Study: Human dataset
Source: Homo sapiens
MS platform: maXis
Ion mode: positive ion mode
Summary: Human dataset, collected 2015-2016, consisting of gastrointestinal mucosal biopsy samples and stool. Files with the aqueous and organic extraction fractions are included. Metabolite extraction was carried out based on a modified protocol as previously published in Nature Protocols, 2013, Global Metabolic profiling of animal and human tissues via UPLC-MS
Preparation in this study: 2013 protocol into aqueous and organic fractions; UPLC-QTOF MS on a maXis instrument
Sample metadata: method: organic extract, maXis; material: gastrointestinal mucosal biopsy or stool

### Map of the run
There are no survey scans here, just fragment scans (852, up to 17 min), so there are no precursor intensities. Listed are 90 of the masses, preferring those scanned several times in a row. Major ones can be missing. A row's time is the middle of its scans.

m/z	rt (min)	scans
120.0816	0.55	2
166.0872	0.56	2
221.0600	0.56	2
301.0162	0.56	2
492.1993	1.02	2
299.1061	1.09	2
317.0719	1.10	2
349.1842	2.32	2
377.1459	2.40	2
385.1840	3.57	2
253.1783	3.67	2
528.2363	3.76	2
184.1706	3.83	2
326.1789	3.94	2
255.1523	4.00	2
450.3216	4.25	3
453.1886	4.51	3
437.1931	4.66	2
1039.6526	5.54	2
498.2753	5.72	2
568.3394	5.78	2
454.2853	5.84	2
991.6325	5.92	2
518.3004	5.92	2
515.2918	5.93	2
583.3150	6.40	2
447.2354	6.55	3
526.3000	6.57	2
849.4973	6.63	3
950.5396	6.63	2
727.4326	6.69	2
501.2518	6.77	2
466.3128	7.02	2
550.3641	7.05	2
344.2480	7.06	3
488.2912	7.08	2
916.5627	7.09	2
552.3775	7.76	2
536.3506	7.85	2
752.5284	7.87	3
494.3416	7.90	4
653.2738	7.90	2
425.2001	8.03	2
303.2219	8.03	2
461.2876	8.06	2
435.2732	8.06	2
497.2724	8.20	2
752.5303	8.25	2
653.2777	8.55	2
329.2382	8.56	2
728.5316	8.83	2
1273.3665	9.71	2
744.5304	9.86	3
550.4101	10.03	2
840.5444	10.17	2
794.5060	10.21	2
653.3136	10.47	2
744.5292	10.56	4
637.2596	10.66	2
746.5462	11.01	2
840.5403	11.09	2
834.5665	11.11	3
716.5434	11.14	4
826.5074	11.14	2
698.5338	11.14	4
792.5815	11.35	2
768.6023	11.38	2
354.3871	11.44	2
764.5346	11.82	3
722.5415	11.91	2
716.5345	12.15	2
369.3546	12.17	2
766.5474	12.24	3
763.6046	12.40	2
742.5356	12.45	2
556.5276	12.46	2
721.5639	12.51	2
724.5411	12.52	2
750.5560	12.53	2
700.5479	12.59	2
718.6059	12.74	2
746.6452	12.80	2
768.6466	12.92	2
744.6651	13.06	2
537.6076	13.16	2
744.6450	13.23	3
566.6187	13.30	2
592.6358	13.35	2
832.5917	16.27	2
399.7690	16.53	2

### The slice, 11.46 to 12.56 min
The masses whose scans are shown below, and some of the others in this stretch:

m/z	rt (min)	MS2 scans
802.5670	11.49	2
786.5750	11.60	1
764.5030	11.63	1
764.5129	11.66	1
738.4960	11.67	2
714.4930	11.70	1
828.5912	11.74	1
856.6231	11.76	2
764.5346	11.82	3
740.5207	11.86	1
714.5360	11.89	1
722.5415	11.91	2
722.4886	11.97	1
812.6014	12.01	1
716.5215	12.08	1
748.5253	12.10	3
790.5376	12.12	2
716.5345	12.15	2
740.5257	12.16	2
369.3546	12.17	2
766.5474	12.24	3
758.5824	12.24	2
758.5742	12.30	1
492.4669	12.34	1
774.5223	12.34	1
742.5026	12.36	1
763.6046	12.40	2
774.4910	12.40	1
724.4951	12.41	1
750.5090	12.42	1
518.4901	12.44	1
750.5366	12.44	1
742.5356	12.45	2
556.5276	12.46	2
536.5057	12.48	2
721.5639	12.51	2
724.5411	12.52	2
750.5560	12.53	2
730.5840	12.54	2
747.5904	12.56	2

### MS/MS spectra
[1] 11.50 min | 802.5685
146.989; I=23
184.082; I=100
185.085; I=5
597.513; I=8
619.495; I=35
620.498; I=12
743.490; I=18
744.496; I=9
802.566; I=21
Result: Best ion formula, uncertain: C45H82NNaO7P+. Another ion of the same compound would help confirm this.

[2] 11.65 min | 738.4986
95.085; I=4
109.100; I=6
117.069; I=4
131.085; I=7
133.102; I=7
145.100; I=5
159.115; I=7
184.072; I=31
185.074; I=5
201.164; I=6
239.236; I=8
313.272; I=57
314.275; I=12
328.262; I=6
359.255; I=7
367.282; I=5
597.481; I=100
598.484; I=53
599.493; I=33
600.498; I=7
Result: The ion is C41H73NO8P+. Confidence 1.00.
Peak assignments: 367.282: C22H39O4+ | 359.255: C23H35O3+ | 328.262: C22H34NO+ | 313.272: C19H37O3+ | 239.236: C16H31O+ | 201.164: C15H21+ | 184.072: C5H15NO4P+ | 159.115: C12H15+ | 145.100: C11H13+ | 133.102: C10H13+ | 131.085: C10H11+ | 117.069: C9H9+ | 109.100: C8H13+ | 95.085: C7H11+

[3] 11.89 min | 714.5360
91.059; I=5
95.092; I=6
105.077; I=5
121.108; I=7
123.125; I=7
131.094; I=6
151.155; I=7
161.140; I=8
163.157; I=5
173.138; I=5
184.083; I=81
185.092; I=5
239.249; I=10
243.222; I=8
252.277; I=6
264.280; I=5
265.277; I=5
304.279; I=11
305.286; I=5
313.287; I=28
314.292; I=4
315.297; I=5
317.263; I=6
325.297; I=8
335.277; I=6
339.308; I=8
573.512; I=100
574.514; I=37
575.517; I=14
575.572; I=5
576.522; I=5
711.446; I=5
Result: Small ions: 173.138 C7H17N4O+, 161.140 C6H17N4O+.

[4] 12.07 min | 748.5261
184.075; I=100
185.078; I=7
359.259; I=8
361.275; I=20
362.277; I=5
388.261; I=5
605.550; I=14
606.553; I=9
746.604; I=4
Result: Best ion formula, uncertain: C43H75NO7P+. Confidence 0.86. Likely class: Glycerophospholipids.
Peak assignments: 605.550: C39H73O4+ | 361.275: C23H37O3+ | 359.259: C23H35O3+ | 184.075: C12H10NO+

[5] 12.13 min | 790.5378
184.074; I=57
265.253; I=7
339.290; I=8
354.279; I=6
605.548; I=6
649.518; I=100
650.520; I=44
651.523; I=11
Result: The ion is C45H77NO8P+. Confidence 1.00. Likely class: Glycerophospholipids.
Peak assignments: 649.518: C43H69O4+ | 605.548: C39H73O4+ | 354.279: C24H36NO+ | 339.290: C21H39O3+ | 265.253: C18H33O+

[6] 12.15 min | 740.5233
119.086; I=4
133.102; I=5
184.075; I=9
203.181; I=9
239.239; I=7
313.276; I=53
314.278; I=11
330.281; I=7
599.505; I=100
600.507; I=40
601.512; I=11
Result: The ion is C41H75NO8P+. Confidence 1.00. Likely class: Glycerophospholipids.
Peak assignments: 599.505: C39H67O4+ | 330.281: C22H36NO+ | 184.075: C12H10NO+ | 133.102: C10H13+ | 119.086: C9H11+

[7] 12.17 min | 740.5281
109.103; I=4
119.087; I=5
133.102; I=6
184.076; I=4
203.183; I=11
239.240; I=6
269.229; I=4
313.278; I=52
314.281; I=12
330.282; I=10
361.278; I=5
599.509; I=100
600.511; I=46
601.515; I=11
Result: The ion is C41H75NO8P+.

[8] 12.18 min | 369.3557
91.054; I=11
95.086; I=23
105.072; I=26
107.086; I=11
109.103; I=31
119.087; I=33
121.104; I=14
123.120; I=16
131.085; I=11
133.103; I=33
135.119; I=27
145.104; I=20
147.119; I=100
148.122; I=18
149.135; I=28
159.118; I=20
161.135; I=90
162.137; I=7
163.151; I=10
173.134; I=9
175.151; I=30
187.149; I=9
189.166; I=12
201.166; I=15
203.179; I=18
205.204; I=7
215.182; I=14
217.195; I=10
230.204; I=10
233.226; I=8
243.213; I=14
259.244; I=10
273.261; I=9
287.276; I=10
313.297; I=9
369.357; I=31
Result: Small ions: 107.086 C8H11+, 95.086 C7H11+, 91.054 C7H7+.

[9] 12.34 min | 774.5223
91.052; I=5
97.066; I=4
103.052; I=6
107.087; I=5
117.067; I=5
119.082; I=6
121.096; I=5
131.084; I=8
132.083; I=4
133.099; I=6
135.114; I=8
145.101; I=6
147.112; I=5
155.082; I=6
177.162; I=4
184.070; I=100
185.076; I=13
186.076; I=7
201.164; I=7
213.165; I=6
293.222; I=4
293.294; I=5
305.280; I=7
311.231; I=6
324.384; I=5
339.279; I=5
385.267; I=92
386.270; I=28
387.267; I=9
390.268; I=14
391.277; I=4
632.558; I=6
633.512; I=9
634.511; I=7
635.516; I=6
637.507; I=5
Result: Small ions: 145.101 C11H13+, 121.096 C4H13N2O2+.

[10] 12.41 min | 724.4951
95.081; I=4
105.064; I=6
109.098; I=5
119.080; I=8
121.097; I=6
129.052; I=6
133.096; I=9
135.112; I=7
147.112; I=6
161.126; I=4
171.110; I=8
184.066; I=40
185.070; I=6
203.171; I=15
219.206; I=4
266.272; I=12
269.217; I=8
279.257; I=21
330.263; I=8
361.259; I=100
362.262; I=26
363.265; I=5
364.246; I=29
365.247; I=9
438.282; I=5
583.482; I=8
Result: Small ions: 147.112 C6H15N2O2+, 133.096 C5H13N2O2+, 119.080 C4H11N2O2+.

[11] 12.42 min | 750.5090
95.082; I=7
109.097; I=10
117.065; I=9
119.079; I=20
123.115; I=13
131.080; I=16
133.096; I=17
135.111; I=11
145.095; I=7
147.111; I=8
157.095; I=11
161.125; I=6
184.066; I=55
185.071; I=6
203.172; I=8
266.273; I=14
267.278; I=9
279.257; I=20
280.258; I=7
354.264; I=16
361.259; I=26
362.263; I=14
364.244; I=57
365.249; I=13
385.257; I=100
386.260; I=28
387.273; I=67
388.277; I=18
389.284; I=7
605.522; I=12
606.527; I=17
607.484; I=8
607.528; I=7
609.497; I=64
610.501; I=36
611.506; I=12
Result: Small ions: 135.111 C5H15N2O2+, 133.096 C5H13N2O2+.

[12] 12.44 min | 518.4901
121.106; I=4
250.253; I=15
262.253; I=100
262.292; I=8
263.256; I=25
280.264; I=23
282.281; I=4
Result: C34H64NO2+; most likely C34H65NO3 as [M+H-H2O]+. No structure assigned. A better scan would help confirm this. Confidence 0.92.
Peak assignments: 280.264: C18H34NO+ | 262.253: C18H32N+ | 250.253: C17H32N+

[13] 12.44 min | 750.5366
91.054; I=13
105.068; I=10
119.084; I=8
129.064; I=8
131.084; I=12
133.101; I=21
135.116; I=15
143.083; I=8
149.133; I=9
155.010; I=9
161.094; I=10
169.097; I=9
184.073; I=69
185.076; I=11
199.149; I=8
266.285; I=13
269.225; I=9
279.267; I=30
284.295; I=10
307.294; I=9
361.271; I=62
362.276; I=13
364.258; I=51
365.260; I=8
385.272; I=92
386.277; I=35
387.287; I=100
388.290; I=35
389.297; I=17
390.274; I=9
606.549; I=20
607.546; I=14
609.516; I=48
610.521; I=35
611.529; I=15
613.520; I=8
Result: Best ion formula, uncertain: C43H77NO7P+. A better scan would help confirm this. Confidence 0.84.
Peak assignments: 613.520: C40H69O4+ | 610.521: C40H68NO3+ | 607.546: C42H71O2+ | 390.274: C20H41NO4P+ | 387.287: C25H39O3+ | 364.258: C18H39NO4P+ | 361.271: C23H37O3+ | 284.295: C18H38NO+ | 279.267: C19H35O+ | 269.225: C20H29+ | 266.285: C18H36N+ | 199.149: C15H19+ | 184.073: C5H15NO4P+ | 161.094: C11H13O+ | 155.010: C3H8O5P+ | 149.133: C11H17+ | 135.116: C10H15+ | 133.101: C10H13+ | 131.084: C10H11+ | 119.084: C9H11+ | 105.068: C8H9+ | 91.054: C7H7+

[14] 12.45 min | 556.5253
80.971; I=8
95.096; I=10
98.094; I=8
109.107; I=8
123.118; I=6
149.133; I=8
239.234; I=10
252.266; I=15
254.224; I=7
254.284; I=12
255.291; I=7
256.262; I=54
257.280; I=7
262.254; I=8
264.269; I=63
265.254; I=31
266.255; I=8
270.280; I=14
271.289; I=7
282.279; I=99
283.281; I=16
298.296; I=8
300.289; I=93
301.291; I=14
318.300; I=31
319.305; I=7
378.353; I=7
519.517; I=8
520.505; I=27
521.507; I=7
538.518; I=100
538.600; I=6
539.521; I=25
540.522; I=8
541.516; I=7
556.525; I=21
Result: Tentatively the lipid Cer 34:0;O3 (C34H69NO4, [M+H]+). A better scan would help confirm this. Confidence 0.55.
Peak assignments: 556.525: C34H70NO4+ (precursor) | 538.518: C34H68NO3+ (H2O lost) | 520.505: C34H66NO2+ (2 H2O lost) | 318.300: C18H40NO3+ | 300.289: C18H38NO2+ | 282.279: C18H36NO+ | 270.280: C17H36NO+ | 264.269: C18H34N+ | 262.254: C18H32N+ | 256.262: C16H34NO+ | 254.284: C17H36N+ | 252.266: C17H34N+ | 149.133: C11H17+ | 123.118: C9H15+

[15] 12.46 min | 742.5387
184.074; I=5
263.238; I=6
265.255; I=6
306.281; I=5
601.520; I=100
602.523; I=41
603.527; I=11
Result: Fragments are those of a phosphatidylethanolamine. Mass fits PE 36:3, C41H76NO8P, as [M+H]+.
Peak assignments: 601.520: C39H69O4+ | 306.281: C20H36NO+ | 263.238: C18H31O+

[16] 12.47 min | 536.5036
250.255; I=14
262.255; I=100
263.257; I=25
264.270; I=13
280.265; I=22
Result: The ion is C34H66NO3+. Another ion of the same compound would help confirm this.

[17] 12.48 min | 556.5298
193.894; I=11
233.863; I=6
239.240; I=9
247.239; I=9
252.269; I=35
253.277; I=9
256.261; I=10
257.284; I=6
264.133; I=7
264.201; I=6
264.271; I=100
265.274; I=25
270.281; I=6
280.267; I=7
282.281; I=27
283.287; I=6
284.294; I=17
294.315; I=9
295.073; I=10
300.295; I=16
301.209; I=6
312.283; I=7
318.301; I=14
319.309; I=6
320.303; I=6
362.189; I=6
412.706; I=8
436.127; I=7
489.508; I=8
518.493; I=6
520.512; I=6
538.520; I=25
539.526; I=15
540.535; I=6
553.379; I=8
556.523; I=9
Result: The ion is C34H70NO4+.

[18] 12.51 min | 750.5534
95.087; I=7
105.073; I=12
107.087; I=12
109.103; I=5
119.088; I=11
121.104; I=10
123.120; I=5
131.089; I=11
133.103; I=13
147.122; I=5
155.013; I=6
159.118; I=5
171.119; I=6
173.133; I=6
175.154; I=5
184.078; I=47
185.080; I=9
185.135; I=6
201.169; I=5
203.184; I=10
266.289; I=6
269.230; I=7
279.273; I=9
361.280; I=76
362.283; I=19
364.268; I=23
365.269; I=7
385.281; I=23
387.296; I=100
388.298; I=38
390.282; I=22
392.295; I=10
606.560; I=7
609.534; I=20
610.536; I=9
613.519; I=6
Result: Losses from the precursor: C2H8NO4P to 609.534. Small ions: 173.133 C13H17+.

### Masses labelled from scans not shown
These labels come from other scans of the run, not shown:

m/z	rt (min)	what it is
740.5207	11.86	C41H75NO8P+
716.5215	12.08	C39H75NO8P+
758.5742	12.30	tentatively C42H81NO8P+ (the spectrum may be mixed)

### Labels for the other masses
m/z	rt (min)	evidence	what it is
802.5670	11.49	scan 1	tentatively C45H82NNaO7P+
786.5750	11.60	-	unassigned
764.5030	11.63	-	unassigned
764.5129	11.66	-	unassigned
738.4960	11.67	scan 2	C41H73NO8P+
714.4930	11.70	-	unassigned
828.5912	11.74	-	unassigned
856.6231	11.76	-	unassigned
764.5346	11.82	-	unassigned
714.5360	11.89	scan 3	unassigned
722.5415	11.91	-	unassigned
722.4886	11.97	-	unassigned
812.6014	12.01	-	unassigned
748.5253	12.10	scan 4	tentatively C43H75NO7P+
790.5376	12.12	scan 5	C45H77NO8P+
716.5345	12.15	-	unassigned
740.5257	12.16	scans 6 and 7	C41H75NO8P+
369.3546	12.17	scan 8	unassigned
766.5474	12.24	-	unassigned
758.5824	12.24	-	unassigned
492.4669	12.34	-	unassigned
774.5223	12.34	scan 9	unassigned
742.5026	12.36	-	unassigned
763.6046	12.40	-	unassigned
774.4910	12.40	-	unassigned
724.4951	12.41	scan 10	unassigned
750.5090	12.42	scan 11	unassigned
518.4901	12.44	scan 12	probably C34H65NO3 [M+H-H2O]+
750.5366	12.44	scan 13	tentatively C43H77NO7P+
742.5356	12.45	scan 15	PE 36:3, C41H76NO8P [M+H]+
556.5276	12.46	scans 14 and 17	tentatively Cer 34:0;O3, C34H69NO4 [M+H]+
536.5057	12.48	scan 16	probably C34H66NO3+
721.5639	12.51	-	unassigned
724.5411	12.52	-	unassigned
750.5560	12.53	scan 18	unassigned
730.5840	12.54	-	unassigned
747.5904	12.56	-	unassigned